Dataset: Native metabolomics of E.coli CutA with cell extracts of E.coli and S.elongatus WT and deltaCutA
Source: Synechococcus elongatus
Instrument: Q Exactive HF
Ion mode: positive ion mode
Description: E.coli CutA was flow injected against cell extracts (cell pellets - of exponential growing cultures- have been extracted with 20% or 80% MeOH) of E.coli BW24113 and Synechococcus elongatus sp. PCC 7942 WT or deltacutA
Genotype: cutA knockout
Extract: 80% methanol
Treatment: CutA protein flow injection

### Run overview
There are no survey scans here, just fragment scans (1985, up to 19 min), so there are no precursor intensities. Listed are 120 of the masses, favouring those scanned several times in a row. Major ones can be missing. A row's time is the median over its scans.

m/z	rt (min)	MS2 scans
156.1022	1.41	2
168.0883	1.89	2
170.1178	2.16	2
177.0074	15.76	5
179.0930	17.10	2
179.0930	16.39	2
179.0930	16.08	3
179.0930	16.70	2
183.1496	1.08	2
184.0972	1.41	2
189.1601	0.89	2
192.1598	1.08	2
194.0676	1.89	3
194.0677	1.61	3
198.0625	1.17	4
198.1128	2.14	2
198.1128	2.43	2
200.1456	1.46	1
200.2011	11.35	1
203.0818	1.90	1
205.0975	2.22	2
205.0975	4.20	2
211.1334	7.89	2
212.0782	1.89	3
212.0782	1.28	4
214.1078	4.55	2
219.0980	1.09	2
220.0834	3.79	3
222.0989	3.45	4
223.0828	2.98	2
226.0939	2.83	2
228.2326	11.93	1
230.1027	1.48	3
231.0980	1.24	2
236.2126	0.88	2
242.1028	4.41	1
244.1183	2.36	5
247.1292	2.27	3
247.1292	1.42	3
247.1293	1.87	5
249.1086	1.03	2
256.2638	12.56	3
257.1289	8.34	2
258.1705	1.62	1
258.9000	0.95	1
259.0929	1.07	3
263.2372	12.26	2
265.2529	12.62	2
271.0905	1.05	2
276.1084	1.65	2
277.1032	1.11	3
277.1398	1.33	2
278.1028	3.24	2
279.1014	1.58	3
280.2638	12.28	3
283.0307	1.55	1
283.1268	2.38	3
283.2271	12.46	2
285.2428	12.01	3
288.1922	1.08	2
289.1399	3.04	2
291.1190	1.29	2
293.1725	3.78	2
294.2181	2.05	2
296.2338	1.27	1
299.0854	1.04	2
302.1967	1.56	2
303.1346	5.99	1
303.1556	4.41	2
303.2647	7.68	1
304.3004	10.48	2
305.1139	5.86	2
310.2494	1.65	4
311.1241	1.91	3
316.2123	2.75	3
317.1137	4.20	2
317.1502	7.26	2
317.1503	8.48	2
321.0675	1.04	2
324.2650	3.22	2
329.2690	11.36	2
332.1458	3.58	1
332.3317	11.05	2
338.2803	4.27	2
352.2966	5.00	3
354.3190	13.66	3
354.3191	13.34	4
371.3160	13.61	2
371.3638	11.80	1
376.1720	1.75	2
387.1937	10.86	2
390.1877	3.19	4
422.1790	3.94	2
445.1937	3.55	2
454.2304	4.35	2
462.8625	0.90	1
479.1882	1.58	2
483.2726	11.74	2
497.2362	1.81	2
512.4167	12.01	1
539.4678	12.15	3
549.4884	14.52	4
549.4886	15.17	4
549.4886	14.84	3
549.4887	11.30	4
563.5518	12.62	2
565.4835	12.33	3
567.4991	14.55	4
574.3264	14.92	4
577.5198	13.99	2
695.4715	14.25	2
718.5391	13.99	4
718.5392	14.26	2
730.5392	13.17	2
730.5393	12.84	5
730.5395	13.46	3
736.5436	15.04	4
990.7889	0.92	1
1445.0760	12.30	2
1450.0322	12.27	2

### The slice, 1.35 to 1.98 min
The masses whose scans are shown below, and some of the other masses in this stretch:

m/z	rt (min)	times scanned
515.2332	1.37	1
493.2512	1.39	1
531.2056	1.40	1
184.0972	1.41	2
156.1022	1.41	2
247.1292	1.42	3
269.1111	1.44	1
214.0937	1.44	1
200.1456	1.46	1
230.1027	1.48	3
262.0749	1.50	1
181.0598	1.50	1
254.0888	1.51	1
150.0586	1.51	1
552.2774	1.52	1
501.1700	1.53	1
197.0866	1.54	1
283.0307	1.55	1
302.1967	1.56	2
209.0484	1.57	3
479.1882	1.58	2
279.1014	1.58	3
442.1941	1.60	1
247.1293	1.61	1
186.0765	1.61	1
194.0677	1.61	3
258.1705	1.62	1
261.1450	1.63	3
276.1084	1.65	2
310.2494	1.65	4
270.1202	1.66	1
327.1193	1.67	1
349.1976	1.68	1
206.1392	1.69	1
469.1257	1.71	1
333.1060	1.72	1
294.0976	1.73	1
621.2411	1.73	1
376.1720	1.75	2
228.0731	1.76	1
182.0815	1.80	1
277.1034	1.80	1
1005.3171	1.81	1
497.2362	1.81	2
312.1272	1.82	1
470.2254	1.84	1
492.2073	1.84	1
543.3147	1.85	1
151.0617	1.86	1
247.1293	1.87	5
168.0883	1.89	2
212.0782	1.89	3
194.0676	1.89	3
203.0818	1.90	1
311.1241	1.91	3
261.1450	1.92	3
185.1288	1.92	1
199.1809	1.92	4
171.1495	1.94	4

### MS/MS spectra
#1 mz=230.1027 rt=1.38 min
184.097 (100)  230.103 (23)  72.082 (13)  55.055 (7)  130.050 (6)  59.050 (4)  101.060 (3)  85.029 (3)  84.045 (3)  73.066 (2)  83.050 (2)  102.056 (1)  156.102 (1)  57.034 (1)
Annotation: Ion formula C10H16NO5+; adduct and structure open. Class: Carboxylic acids and derivatives.
Peaks:
230.103 C10H16NO5+ (precursor)
184.097 C9H14NO3+ (CH2O2 lost)
130.050 C5H8NO3+ (C5H8O2 lost)
72.082 C4H10N+ (C6H6O5 lost)
55.055 C4H7+ (C6H9NO5 lost)

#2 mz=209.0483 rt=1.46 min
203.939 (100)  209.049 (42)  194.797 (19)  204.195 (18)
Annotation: Reads as inorganic or metal-containing ion. This scan alone may not settle the call.

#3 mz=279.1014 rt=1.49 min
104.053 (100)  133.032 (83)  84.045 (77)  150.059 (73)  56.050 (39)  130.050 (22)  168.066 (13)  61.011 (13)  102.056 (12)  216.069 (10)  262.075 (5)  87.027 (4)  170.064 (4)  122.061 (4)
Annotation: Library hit: gamma-Glutamylmethionine; C10H18N2O5S; [M+H]+; CSCCC(NC(=O)CCC(N)C(=O)O)C(=O)O. (Organic acids and derivatives / Carboxylic acids and derivatives).
Peaks:
262.075 C10H16NO5S+ (NH3 lost)
216.069 C9H14NO3S+ (CH5NO2 lost)
170.064 C8H12NOS+ (C2H7NO4 lost)
168.066 C8H10NO3+
150.059 C5H12NO2S+ (*NC(CCSC)C(=O)O)
133.032 C5H9O2S+ (*C(CCSC)C(=O)O)
130.050 C5H8NO3+ (*C(=O)CCC(N)C(=O)O)
122.061 C7H8NO+
104.053 C4H10NS+ (C6H9NO5 lost)
102.056 C4H8NO2+ (*CCC(N)C(=O)O)
87.027 C4H7S+ (C6H12N2O5 lost)
84.045 C4H6NO+ (C6H13NO4S lost)
61.011 C2H5S+
56.050 C3H6N+

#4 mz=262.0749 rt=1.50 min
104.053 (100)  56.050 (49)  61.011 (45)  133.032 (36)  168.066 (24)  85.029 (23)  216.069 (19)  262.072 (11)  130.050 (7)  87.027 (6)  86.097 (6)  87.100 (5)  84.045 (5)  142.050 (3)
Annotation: Elutes with scan 3, and together they fit one molecule, C10H18N2O5S, as [M+H]+ there and [M+H-NH3]+ here. So this ion is probably C10H16NO5S+.
Candidates for C10H15NO5S [M+H]+, with the chance of each:
CSCCC(NC(=O)C1CCC(=O)O1)C(=O)O (in silico) (5%)
CSCCC(NC(=O)C1=COCCO1)C(=O)O (5%)
CSCCC(NC(=O)CCC(=O)C=O)C(=O)O (in silico) (4%)
none of these (86%)
Peaks:
262.072 C10H16NO5S+ (precursor)
216.069 C9H14NO3S+ (CH2O2 lost)
168.066 C8H10NO3+ (C2H6O2S lost)
133.032 C5H9O2S+ (C5H7NO3 lost)
130.050 C5H8NO3+ (C5H8O2S lost)
104.053 C4H10NS+ (C6H6O5 lost)
87.027 C4H7S+ (C6H9NO5 lost)
86.097 C5H12N+ (C5H4O5S lost)
85.029 C4H5O2+ (C6H11NO3S lost)
84.045 C4H6NO+ (C6H10O4S lost)
61.011 C2H5S+
56.050 C3H6N+

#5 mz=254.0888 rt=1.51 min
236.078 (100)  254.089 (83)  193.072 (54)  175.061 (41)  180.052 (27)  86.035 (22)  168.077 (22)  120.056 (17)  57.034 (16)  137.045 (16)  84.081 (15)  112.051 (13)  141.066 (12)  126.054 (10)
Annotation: Likely formula C9H11N5O4 ([M+H]+, ion C9H12N5O4+). Class: Pteridines and derivatives.
Candidates for C9H11N5O4 [M+H]+, with the chance of each:
CCC(=O)C1=Nc2c([nH]c(N)nc2=O)N(O)C1O (in silico) (7%)
CC(O)C(O)C1=NC2=NC(=N)NC(=O)C2NC1=O (4%)
CC(O)C(=O)C1=Nc2c([nH]c(N)nc2=O)NC1O (in silico) (4%)
none of these (85%)
Peaks:
254.089 C9H12N5O4+ (precursor)
236.078 C9H10N5O3+ (H2O lost)
193.072 C8H9N4O2+ (CH3NO2 lost)
180.052 C6H6N5O2+ (C3H6O2 lost)
175.061 C8H7N4O+ (CH5NO3 lost)
168.077 C7H10N3O2+ (C2H2N2O2 lost)
141.066 C6H9N2O2+ (C3H3N3O2 lost)
137.045 C5H5N4O+ (C4H7NO3 lost)
120.056 C6H6N3+ (C3H6N2O4 lost)
112.051 C4H6N3O+ (C5H6N2O3 lost)
84.081 C5H10N+ (C4H2N4O4 lost)
57.034 C3H5O+ (C6H7N5O3 lost)

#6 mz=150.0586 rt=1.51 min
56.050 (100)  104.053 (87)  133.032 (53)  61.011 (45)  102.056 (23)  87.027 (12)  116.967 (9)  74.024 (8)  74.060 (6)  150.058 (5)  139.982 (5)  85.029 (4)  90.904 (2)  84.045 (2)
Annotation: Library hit: Methionine; C5H11NO2S; [M+H]+; CSCCC(N)C(=O)O. Class: Organic acids and derivatives / Carboxylic acids and derivatives.
Peaks:
150.058 C5H12NO2S+ (precursor)
133.032 C5H9O2S+ (NH3 lost)
104.053 C4H10NS+ (CH2O2 lost)
102.056 C4H8NO2+ (CH4S lost)
87.027 C4H7S+ (CH5NO2 lost)
85.029 C4H5O2+
84.045 C4H6NO+
74.060 C3H8NO+ (C2H4OS lost)
74.024 C2H4NO2+ (C3H8S lost)
61.011 C2H5S+ (C3H7NO2 lost)
56.050 C3H6N+ (C2H6O2S lost)

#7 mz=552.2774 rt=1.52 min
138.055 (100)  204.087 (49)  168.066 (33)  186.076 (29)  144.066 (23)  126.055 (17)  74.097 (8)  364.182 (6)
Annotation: By mass alone: 168.066 C8H10NO3+, 144.066 C6H10NO3+, 138.055 C7H8NO2+, 126.055 C6H8NO2+, 74.097 C4H12N+.

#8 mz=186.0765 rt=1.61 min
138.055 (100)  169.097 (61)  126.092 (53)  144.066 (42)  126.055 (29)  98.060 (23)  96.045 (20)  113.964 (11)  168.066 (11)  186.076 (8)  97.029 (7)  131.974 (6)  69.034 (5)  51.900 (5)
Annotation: Ion formula C8H12NO4+; adduct and structure open.
Peaks:
186.076 C8H12NO4+ (precursor)
168.066 C8H10NO3+ (H2O lost)
144.066 C6H10NO3+ (C2H2O lost)
138.055 C7H8NO2+ (CH4O2 lost)
126.055 C6H8NO2+ (C2H4O2 lost)
98.060 C5H8NO+ (C3H4O3 lost)
97.029 C5H5O2+ (C3H7NO2 lost)
96.045 C5H6NO+ (C3H6O3 lost)
69.034 C4H5O+ (C4H7NO3 lost)

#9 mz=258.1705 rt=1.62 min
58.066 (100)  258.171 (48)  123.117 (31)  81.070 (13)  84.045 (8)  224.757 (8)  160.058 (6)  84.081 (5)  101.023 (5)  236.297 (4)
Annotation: Likely formula C13H23NO4 ([M+H]+, ion C13H24NO4+).
Candidates for C13H23NO4 [M+H]+, with the chance of each:
4-oxo-4-(2,2,6,6-tetramethylpiperidin-4-yl)oxybutanoic acid, CC1(C)CC(OC(=O)CCC(=O)O)CC(C)(C)N1 (39%)
COC(=O)CC(=O)OC1CC(C)(C)NC(C)(C)C1 (7%)
none of these (54%)
Peaks:
258.171 C13H24NO4+ (precursor)
123.117 C9H15+ (C4H9NO4 lost)
101.023 C4H5O3+ (C9H19NO lost)
84.081 C5H10N+ (C8H14O4 lost)
84.045 C4H6NO+ (C9H18O3 lost)
81.070 C6H9+ (C7H15NO4 lost)
58.066 C3H8N+

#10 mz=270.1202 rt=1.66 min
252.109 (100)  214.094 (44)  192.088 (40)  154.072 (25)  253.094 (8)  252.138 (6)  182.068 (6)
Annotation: Likely formula C10H15N5O4 ([M+H]+, ion C10H16N5O4+).
Peaks:
253.094 C10H13N4O4+ (NH3 lost)
252.109 C10H14N5O3+ (H2O lost)
214.094 C7H12N5O3+ (C3H4O lost)
192.088 C8H10N5O+ (C2H6O3 lost)
182.068 C6H8N5O2+ (C4H8O2 lost)
154.072 C5H8N5O+ (C5H8O3 lost)

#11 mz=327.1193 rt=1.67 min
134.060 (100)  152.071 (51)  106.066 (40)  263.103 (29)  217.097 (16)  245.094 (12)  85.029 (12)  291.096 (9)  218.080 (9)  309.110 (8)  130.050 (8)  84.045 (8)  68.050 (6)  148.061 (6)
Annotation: Likely formula C14H18N2O7 ([M+H]+, ion C14H19N2O7+). Class: Carboxylic acids and derivatives.
Peaks:
309.110 C14H17N2O6+ (H2O lost)
263.103 C13H15N2O4+ (CH2O2 + H2O lost)
245.094 C13H13N2O3+
217.097 C12H13N2O2+ (C2H6O5 lost)
152.071 C8H10NO2+ (C6H9NO5 lost)
148.061 C5H10NO4+ (C9H9NO3 lost)
134.060 C8H8NO+ (C6H11NO6 lost)
130.050 C5H8NO3+ (C9H11NO4 lost)
106.066 C7H8N+
85.029 C4H5O2+
84.045 C4H6NO+
68.050 C4H6N+

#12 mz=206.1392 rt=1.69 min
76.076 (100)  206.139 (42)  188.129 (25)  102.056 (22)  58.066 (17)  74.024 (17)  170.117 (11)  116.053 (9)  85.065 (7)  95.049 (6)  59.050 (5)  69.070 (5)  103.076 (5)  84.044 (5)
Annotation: C9H19NO4, seen as [M+H]+. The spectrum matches Dexpanthenol, CC(C)(CO)C(O)C(=O)NCCCO (MSI level 2). (Lipids and lipid-like molecules / Fatty Acyls).
Peaks:
206.139 C9H20NO4+ (precursor)
188.129 C9H18NO3+ (H2O lost)
170.117 C9H16NO2+ (2 H2O lost)
103.076 C5H11O2+ (*C(O)C(C)(C)CO)
102.056 C4H8NO2+ (*C(=O)NCCCO)
95.049 C6H7O+
85.065 C5H9O+ (C4H11NO3 lost)
84.044 C4H6NO+
76.076 C3H10NO+ (C6H10O3 lost)
74.024 C2H4NO2+ (C7H16O2 lost)
69.070 C5H9+ (C4H11NO4 lost)
59.050 C3H7O+ (C6H13NO3 lost)
58.066 C3H8N+ (C6H12O4 lost)

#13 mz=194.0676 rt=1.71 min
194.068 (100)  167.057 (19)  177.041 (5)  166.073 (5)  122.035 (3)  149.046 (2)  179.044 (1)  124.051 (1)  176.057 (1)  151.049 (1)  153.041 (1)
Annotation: Likely formula C7H7N5O2 ([M+H]+, ion C7H8N5O2+). Class: Pteridines and derivatives.
Candidates for C7H7N5O2 [M+H]+, with the chance of each:
6-(hydroxymethyl)-2-imino-1H-pteridin-4-ol, N=c1nc(O)c2nc(CO)cnc2[nH]1 (43%)
2-amino-3-methyl-5H-pteridine-4,6-dione, Cn1c(N)nc2ncc(=O)[nH]c2c1=O (8%)
2-amino-7-methyl-3,5-dihydropteridine-4,6-dione, Cc1nc2[nH]c(=N)nc(O)c2[nH]c1=O (5%)
2-amino-3-methyl-8H-pteridine-4,7-dione, Cn1c(N)nc2[nH]c(=O)cnc2c1=O (3%)
none of these (41%)
Peaks:
194.068 C7H8N5O2+ (precursor)
177.041 C7H5N4O2+ (NH3 lost)
167.057 C6H7N4O2+ (HCN lost)
166.073 C6H8N5O+ (CO lost)
149.046 C6H5N4O+ (CH3NO lost)
122.035 C5H4N3O+ (C2H4N2O lost)

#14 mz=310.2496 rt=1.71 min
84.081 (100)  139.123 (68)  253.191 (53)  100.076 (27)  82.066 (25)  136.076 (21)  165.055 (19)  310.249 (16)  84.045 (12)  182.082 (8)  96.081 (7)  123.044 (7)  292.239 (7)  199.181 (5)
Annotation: Likely formula C17H31N3O2 ([M+H]+, ion C17H32N3O2+).
Peaks:
310.249 C17H32N3O2+ (precursor)
292.239 C17H30N3O+ (H2O lost)
253.191 C14H25N2O2+ (C3H7N lost)
199.181 C11H23N2O+ (C6H9NO lost)
139.123 C8H15N2+ (C9H17NO2 lost)
136.076 C8H10NO+ (C9H22N2O lost)
123.044 C7H7O2+ (C10H25N3 lost)
100.076 C5H10NO+
96.081 C6H10N+
84.081 C5H10N+
84.045 C4H6NO+
82.066 C5H8N+

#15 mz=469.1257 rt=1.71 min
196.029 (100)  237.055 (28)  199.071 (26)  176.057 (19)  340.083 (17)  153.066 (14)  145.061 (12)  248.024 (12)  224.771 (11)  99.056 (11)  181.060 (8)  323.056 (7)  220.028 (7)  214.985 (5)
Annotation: Likely formula C16H20N8O7S ([M+H]+, ion C16H21N8O7S+). Class: Carboxylic acids and derivatives.
Candidates for C16H20N8O7S [M+H]+, with the chance of each:
NC(CCC(=O)NC(CSc1nc2nccnc2c(=O)n1N)C(=O)NCC(=O)O)C(=O)O (in silico) (15%)
Nc1nc2nc(SCC(NC(=O)CCC(N)C(=O)O)C(=O)NCC(=O)O)cnc2c(=O)[nH]1 (in silico) (4%)
Nc1nc2ncc(SCC(NC(=O)CCC(N)C(=O)O)C(=O)NCC(=O)O)nc2c(=O)[nH]1 (in silico) (3%)
none of these (78%)
Peaks:
340.083 C11H14N7O4S+ (C5H7NO3 lost)
220.028 C7H10NO5S+
199.071 C8H11N2O4+
196.029 C6H6N5OS+
176.057 C7H6N5O+
153.066 C7H9N2O2+
145.061 C5H9N2O3+
99.056 C4H7N2O+

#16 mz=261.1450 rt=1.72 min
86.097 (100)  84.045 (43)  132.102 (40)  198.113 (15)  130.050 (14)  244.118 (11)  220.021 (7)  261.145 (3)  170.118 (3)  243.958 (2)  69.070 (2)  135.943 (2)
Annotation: [M+H]+, C11H20N2O5, CC(C)CC(NC(=O)CCC(N)C(=O)O)C(=O)O, gamma-Glutamylleucine [level 2] Isomers are not excluded. Belongs to Organic acids and derivatives / Carboxylic acids and derivatives.
Peaks:
261.145 C11H21N2O5+ (precursor)
244.118 C11H18NO5+ (NH3 lost)
198.113 C10H16NO3+ (CH5NO2 lost)
170.118 C9H16NO2+ (C2H5NO3 lost)
132.102 C6H14NO2+ (C5H7NO3 lost)
130.050 C5H8NO3+ (C6H13NO2 lost)
86.097 C5H12N+ (C6H9NO5 lost)
84.045 C4H6NO+ (C7H15NO4 lost)

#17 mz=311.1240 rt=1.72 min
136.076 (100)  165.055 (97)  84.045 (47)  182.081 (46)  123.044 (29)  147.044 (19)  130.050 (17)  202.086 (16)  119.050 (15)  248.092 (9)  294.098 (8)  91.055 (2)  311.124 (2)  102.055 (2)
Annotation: C14H18N2O6, seen as [M+H]+. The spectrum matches Glutamyltyrosine, NC(CCC(=O)NC(Cc1ccc(O)cc1)C(=O)O)C(=O)O (MSI level 2). Class: Carboxylic acids and derivatives.
Peaks:
311.124 C14H19N2O6+ (precursor)
294.098 C14H16NO6+ (NH3 lost)
248.092 C13H14NO4+ (CH5NO2 lost)
202.086 C12H12NO2+ (C2H7NO4 lost)
182.081 C9H12NO3+ (*NC(Cc1ccc(O)cc1)C(=O)O)
165.055 C9H9O3+ (*C(Cc1ccc(O)cc1)C(=O)O)
147.044 C9H7O2+ (C5H12N2O4 lost)
136.076 C8H10NO+ tyrosine immonium
130.050 C5H8NO3+ (*C(=O)CCC(N)C(=O)O)
123.044 C7H7O2+ (C7H12N2O4 lost)
119.050 C8H7O+ (C6H12N2O5 lost)
91.055 C7H7+ benzyl/tropylium
84.045 C4H6NO+

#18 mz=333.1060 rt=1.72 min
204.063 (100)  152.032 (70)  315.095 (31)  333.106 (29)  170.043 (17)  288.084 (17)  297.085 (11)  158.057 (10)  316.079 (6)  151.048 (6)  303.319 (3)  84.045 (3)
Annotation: Tentatively Glutamyltyrosine, NC(CCC(=O)NC(Cc1ccc(O)cc1)C(=O)O)C(=O)O or a related isomer (C14H18N2O6, [M+Na]+). Class: Carboxylic acids and derivatives.
Candidates for C14H18N2O6 [M+Na]+, with the chance of each:
Glutamyltyrosine, NC(CCC(=O)NC(Cc1ccc(O)cc1)C(=O)O)C(=O)O (13%)
NC(CCC(=O)OC(=O)C(N)Cc1ccc(O)cc1)C(=O)O (6%)
none of these (81%)
Peaks:
333.106 C14H18N2NaO6+ (precursor)
316.079 C14H15NNaO6+ (NH3 lost)
204.063 C9H11NNaO3+ (C5H7NO3 lost)
170.043 C5H9NNaO4+ (C9H9NO2 lost)
158.057 C8H9NNaO+ (C6H9NO5 lost)
152.032 C5H7NNaO3+ (C9H11NO3 lost)
151.048 C5H8N2NaO2+ (C9H10O4 lost)

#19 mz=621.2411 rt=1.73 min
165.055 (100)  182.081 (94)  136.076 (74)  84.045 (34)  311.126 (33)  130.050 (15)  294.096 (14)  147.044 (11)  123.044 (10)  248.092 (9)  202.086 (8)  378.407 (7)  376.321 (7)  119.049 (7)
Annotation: Elutes with scan 18, and together they fit one molecule, C14H18N2O6, as [M+Na]+ there and [2M+H]+ here. The ion is then C28H37N4O12+.
Peaks:
311.126 C14H19N2O6+
248.092 C13H14NO4+
182.081 C9H12NO3+
165.055 C9H9O3+
147.044 C9H7O2+
136.076 C8H10NO+
130.050 C5H8NO3+
123.044 C7H7O2+
119.049 C8H7O+
84.045 C4H6NO+

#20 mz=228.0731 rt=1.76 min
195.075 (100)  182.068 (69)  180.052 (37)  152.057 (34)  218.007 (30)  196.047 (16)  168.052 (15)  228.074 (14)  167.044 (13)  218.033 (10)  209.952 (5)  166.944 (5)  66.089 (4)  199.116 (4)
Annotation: Precursor loses CH4O to 196.047, CH2O2 to 182.068, C2H4O2 to 168.052. Tentative formulas, best first: C7H18NO3S2+, score 0.17.

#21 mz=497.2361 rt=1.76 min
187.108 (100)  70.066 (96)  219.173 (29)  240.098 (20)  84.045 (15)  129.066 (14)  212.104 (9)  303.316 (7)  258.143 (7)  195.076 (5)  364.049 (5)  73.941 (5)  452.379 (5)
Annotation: Likely formula C21H32N6O8 ([M+H]+, ion C21H33N6O8+). Class: Polypeptides.
Candidates for C21H32N6O8 [M+H]+, with the chance of each:
CC(NC(=O)C1CCCN1C(=O)C(C)NC(=O)C(CCC(N)=O)NC(=O)C1CCC(=O)N1)C(=O)O (in silico) (22%)
none of these (78%)
Peaks:
240.098 C10H14N3O4+
219.173 C13H21N3+•
212.104 C9H14N3O3+
187.108 C8H15N2O3+
129.066 C5H9N2O2+
84.045 C4H6NO+
70.066 C4H8N+

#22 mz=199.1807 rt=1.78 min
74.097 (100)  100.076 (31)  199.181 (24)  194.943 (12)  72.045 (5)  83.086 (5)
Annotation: Likely formula C11H22N2O ([M+H]+, ion C11H23N2O+). Class: Organic carbonic acids and derivatives.
Candidates for C11H22N2O [M+H]+, with the chance of each:
3-cyclohexyl-1,1-diethylurea, CCN(CC)C(=O)NC1CCCCC1 (20%)
none of these (80%)
Peaks:
199.181 C11H23N2O+ (precursor)
100.076 C5H10NO+ (C6H13N lost)
83.086 C6H11+ (C5H12N2O lost)
74.097 C4H12N+ (C7H11NO lost)
72.045 C3H6NO+ (C8H17N lost)

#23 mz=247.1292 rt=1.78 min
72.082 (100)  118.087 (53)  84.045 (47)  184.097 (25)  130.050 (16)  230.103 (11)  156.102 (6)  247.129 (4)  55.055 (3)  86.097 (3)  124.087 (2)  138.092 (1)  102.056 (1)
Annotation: Ion formula C10H19N2O5+; adduct and structure open. Class: Carboxylic acids and derivatives.
Peaks:
247.129 C10H19N2O5+ (precursor)
230.103 C10H16NO5+ (NH3 lost)
184.097 C9H14NO3+ (CH5NO2 lost)
156.102 C8H14NO2+ (C2H5NO3 lost)
130.050 C5H8NO3+ (C5H11NO2 lost)
118.087 C5H12NO2+ (C5H7NO3 lost)
84.045 C4H6NO+ (C6H13NO4 lost)
72.082 C4H10N+ (C6H9NO5 lost)

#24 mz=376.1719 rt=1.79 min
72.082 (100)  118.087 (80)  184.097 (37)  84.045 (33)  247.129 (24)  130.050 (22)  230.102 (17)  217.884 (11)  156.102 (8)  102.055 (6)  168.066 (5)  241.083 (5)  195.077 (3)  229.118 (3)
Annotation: Likely formula C15H25N3O8 ([M+H]+, ion C15H26N3O8+). Class: Carboxylic acids and derivatives.
Candidates for C15H25N3O8 [M+H]+, with the chance of each:
CC(C)C(NC(=O)CCC(NC(=O)CCC(N)C(=O)O)C(=O)O)C(=O)O (in silico) (19%)
none of these (81%)
Peaks:
247.129 C10H19N2O5+ (C5H7NO3 lost)
241.083 C10H13N2O5+ (C5H13NO3 lost)
230.102 C10H16NO5+ (C5H10N2O3 lost)
184.097 C9H14NO3+ (C6H12N2O5 lost)
168.066 C8H10NO3+
156.102 C8H14NO2+
130.050 C5H8NO3+
118.087 C5H12NO2+
102.055 C4H8NO2+
84.045 C4H6NO+
72.082 C4H10N+

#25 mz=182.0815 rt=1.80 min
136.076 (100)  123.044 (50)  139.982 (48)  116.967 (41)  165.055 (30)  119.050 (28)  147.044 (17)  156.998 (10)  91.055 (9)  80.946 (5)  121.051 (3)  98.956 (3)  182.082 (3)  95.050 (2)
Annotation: Precursor loses NH3 to 165.055, H2O + NH3 to 147.044, CH2O2 to 136.076. By mass alone: 136.076 C8H10NO+, 123.044 C7H7O2+, 91.055 C7H7+.

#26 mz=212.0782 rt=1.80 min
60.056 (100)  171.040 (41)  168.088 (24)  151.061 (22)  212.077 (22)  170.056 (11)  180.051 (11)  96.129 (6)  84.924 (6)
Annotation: Likely formula C7H9N5O3 ([M+H]+, ion C7H10N5O3+).
Peaks:
212.077 C7H10N5O3+ (precursor)
170.056 C6H8N3O3+ (CH2N2 lost)
151.061 C6H7N4O+ (CH3NO2 lost)

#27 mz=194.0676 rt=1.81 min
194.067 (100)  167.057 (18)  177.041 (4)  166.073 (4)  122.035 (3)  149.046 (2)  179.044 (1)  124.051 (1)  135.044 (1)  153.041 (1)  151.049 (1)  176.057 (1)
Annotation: Likely formula C7H7N5O2 ([M+H]+, ion C7H8N5O2+). Class: Pteridines and derivatives.
Candidates for C7H7N5O2 [M+H]+, with the chance of each:
6-(hydroxymethyl)-2-imino-1H-pteridin-4-ol, N=c1nc(O)c2nc(CO)cnc2[nH]1 (43%)
2-amino-3-methyl-5H-pteridine-4,6-dione, Cn1c(N)nc2ncc(=O)[nH]c2c1=O (8%)
2-amino-7-methyl-3,5-dihydropteridine-4,6-dione, Cc1nc2[nH]c(=N)nc(O)c2[nH]c1=O (5%)
2-amino-3-methyl-8H-pteridine-4,7-dione, Cn1c(N)nc2[nH]c(=O)cnc2c1=O (3%)
none of these (41%)
Peaks:
194.067 C7H8N5O2+ (precursor)
177.041 C7H5N4O2+ (NH3 lost)
167.057 C6H7N4O2+ (HCN lost)
166.073 C6H8N5O+ (CO lost)
149.046 C6H5N4O+ (CH3NO lost)
122.035 C5H4N3O+ (C2H4N2O lost)

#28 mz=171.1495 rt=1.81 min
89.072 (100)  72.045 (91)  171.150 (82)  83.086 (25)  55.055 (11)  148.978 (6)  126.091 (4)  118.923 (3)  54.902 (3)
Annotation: Likely formula C9H18N2O ([M+H]+, ion C9H19N2O+).
Candidates for C9H18N2O [M+H]+, with the chance of each:
3-Cyclohexyl-1,1-dimethylurea, CN(C)C(=O)NC1CCCCC1 (28%)
none of these (72%)
Peaks:
171.150 C9H19N2O+ (precursor)
126.091 C7H12NO+ (C2H7N lost)
89.072 C3H9N2O+ (C6H10 lost)
83.086 C6H11+ (C3H8N2O lost)
72.045 C3H6NO+ (C6H13N lost)
55.055 C4H7+ (C5H12N2O lost)

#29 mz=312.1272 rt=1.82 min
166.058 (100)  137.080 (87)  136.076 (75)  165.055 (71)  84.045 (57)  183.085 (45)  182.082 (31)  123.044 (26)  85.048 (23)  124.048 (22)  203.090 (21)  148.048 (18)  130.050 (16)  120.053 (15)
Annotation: Tentatively Glutamyltyrosine, NC(CCC(=O)NC(Cc1ccc(O)cc1)C(=O)O)C(=O)O (C14H18N2O6, [M+H]+). What was isolated is the M+1 isotope of that ion.

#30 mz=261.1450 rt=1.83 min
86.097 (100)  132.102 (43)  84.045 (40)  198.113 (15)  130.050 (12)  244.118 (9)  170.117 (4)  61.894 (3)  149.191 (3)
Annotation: Putatively gamma-Glutamylleucine (C11H20N2O5, [M+H]+): CC(C)CC(NC(=O)CCC(N)C(=O)O)C(=O)O Stereochemistry is not determined. Belongs to Organic acids and derivatives > Carboxylic acids and derivatives.
Peaks:
244.118 C11H18NO5+ (NH3 lost)
198.113 C10H16NO3+ (CH5NO2 lost)
170.117 C9H16NO2+ (C2H5NO3 lost)
132.102 C6H14NO2+ (C5H7NO3 lost)
130.050 C5H8NO3+ (C6H13NO2 lost)
86.097 C5H12N+ (C6H9NO5 lost)
84.045 C4H6NO+ (C7H15NO4 lost)

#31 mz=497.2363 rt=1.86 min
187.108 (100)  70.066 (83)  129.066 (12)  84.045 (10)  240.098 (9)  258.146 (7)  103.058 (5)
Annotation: Ion formula C21H33N6O8+; adduct and structure open. Class: Polypeptides.
Peaks:
258.146 C11H20N3O4+
240.098 C10H14N3O4+
187.108 C8H15N2O3+
129.066 C5H9N2O2+
84.045 C4H6NO+
70.066 C4H8N+

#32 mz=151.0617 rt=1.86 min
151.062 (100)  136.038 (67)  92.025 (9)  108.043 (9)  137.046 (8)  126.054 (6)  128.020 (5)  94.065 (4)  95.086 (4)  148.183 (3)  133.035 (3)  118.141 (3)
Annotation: Ion formula C6H7N4O+; adduct and structure open.
Peaks:
151.062 C6H7N4O+ (precursor)
137.046 C5H5N4O+ (CH2 lost)
136.038 C5H4N4O+•
108.043 C4H4N4+•
92.025 C4H2N3+ (C2H5NO lost)

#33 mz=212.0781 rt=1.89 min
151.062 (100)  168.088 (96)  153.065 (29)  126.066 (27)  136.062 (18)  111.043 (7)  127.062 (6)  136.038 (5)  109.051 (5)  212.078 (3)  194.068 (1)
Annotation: Likely formula C7H9N5O3 ([M+H]+, ion C7H10N5O3+).
Peaks:
212.078 C7H10N5O3+ (precursor)
168.088 C6H10N5O+ (CO2 lost)
151.062 C6H7N4O+ (CH3NO2 lost)
136.062 C5H6N5+ (C2H4O3 lost)
127.062 C4H7N4O+ (C3H3NO2 lost)
126.066 C5H8N3O+ (C2H2N2O2 lost)
109.051 C4H5N4+ (C3H5NO3 lost)

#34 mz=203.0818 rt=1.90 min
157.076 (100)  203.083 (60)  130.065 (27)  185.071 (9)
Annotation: Ion formula C11H11N2O2+; adduct and structure open.
Candidates for C11H10N2O2 [M+H]+, with the chance of each:
Imino-tryptophan, N=C(Cc1c[nH]c2ccccc12)C(=O)O (11%)
none of these (89%)
Peaks:
203.083 C11H11N2O2+ (precursor)
185.071 C11H9N2O+ (H2O lost)
157.076 C10H9N2+ (CH2O2 lost)
130.065 C9H8N+ (C2H3NO2 lost)

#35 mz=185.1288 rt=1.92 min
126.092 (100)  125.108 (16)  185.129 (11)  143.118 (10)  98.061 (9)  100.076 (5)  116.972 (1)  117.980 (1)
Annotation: Ion formula C9H17N2O2+; adduct and structure open. Class: Pyrrolidines.
Peaks:
185.129 C9H17N2O2+ (precursor)
143.118 C7H15N2O+ (C2H2O lost)
126.092 C7H12NO+ (C2H5NO lost)
125.108 C7H13N2+ (C2H4O2 lost)
100.076 C5H10NO+ (C4H7NO lost)
98.061 C5H8NO+ (C4H9NO lost)

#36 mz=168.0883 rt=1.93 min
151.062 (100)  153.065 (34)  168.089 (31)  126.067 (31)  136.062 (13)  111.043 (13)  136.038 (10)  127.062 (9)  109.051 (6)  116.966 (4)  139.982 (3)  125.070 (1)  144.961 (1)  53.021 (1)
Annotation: Ion formula C6H10N5O+; adduct and structure open.
Peaks:
168.089 C6H10N5O+ (precursor)
153.065 C5H7N5O+•
151.062 C6H7N4O+ (NH3 lost)
136.062 C5H6N5+ (CH4O lost)
127.062 C4H7N4O+ (C2H3N lost)
126.067 C5H8N3O+ (CH2N2 lost)
111.043 C4H5N3O+•
109.051 C4H5N4+ (C2H5NO lost)

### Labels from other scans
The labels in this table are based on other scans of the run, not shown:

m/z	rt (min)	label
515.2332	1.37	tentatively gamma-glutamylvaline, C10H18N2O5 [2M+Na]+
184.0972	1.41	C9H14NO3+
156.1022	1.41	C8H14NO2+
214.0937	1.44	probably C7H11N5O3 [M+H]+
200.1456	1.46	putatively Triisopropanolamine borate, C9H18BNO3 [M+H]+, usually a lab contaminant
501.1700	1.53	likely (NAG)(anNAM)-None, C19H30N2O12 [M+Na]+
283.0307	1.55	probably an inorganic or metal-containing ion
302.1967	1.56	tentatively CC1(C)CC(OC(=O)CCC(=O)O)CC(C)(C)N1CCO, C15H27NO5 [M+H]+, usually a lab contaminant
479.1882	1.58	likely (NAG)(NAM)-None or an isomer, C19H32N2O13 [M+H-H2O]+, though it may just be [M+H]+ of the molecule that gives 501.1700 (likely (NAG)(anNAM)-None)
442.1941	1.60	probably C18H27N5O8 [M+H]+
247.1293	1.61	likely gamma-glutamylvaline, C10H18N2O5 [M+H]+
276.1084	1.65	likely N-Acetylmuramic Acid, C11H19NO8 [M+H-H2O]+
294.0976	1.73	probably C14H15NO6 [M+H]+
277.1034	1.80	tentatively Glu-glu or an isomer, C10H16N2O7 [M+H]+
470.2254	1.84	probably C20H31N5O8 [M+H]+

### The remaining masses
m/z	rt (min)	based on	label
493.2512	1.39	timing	probably [2M+H]+ of the molecule that gives 515.2332 (tentatively gamma-glutamylvaline)
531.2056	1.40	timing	probably [2M+K]+ of the molecule that gives 515.2332 (tentatively gamma-glutamylvaline)
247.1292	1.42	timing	probably [M+H]+ of the molecule that gives 515.2332 (tentatively gamma-glutamylvaline)
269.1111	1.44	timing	probably [M+Na]+ of the molecule that gives 515.2332 (tentatively gamma-glutamylvaline)
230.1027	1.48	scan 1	C10H16NO5+
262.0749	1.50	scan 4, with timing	probably [M+H-NH3]+ of the molecule that gives 279.1014 (putatively gamma-Glutamylmethionine)
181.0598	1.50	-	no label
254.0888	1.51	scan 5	probably C9H11N5O4 [M+H]+
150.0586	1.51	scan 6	putatively Methionine, C5H11NO2S [M+H]+
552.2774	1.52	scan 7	no label
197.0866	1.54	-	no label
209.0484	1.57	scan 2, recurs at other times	probably an inorganic or metal-containing ion (perhaps background, or a peak's tail)
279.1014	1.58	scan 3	putatively gamma-Glutamylmethionine, C10H18N2O5S [M+H]+
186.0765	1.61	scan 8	C8H12NO4+
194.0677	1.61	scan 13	probably C7H7N5O2 [M+H]+
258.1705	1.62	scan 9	probably C13H23NO4 [M+H]+
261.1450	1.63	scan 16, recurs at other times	putatively gamma-Glutamylleucine or an isomer, C11H20N2O5 [M+H]+ (perhaps background, or a peak's tail)
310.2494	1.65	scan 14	probably C17H31N3O2 [M+H]+
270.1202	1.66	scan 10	probably C10H15N5O4 [M+H]+
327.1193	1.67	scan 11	probably C14H18N2O7 [M+H]+
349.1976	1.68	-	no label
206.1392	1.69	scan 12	putatively Dexpanthenol, C9H19NO4 [M+H]+
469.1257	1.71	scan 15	probably C16H20N8O7S [M+H]+
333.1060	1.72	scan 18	tentatively Glutamyltyrosine or an isomer, C14H18N2O6 [M+Na]+
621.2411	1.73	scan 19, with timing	probably [2M+H]+ of the molecule that gives 333.1060 (tentatively Glutamyltyrosine or an isomer)
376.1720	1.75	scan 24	probably C15H25N3O8 [M+H]+
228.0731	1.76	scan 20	no label
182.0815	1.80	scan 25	no label
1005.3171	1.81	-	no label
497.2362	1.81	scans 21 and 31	probably C21H32N6O8 [M+H]+
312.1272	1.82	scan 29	perhaps an isotope peak of C14H19N2O6+
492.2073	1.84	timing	probably [M+Na]+ of the molecule that gives 470.2254 (C20H31N5O8)
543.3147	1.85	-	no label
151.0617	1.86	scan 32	C6H7N4O+
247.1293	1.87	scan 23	C10H19N2O5+
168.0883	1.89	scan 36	C6H10N5O+
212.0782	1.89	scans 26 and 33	probably C7H9N5O3 [M+H]+
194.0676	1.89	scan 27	probably C7H7N5O2 [M+H]+
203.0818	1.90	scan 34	C11H11N2O2+
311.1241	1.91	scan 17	putatively Glutamyltyrosine, C14H18N2O6 [M+H]+
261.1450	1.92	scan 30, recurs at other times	putatively gamma-Glutamylleucine or an isomer, C11H20N2O5 [M+H]+ (perhaps background, or a peak's tail)
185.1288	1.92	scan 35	C9H17N2O2+
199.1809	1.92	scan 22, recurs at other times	probably C11H22N2O [M+H]+ (perhaps background, or a peak's tail)
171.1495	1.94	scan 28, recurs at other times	probably C9H18N2O [M+H]+ (perhaps background, or a peak's tail)

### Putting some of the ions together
- At 1.37 min, 5 masses probably come from one molecule, tentatively gamma-glutamylvaline (C10H18N2O5): 515.2332 [2M+Na]+, 247.1292 [M+H]+, 269.1111 [M+Na]+, 493.2512 [2M+H]+ and 531.2056 [2M+K]+.
- At 1.58 min, 2 masses probably come from one molecule, putatively gamma-Glutamylmethionine (C10H18N2O5S): 279.1014 [M+H]+ and 262.0749 [M+H-NH3]+.
- At 1.72 min, 2 masses probably come from one molecule, tentatively Glutamyltyrosine or an isomer (C14H18N2O6): 333.1060 [M+Na]+ and 621.2411 [2M+H]+.
- At 1.84 min, 2 masses probably come from one molecule, C20H31N5O8: 470.2254 [M+H]+ and 492.2073 [M+Na]+.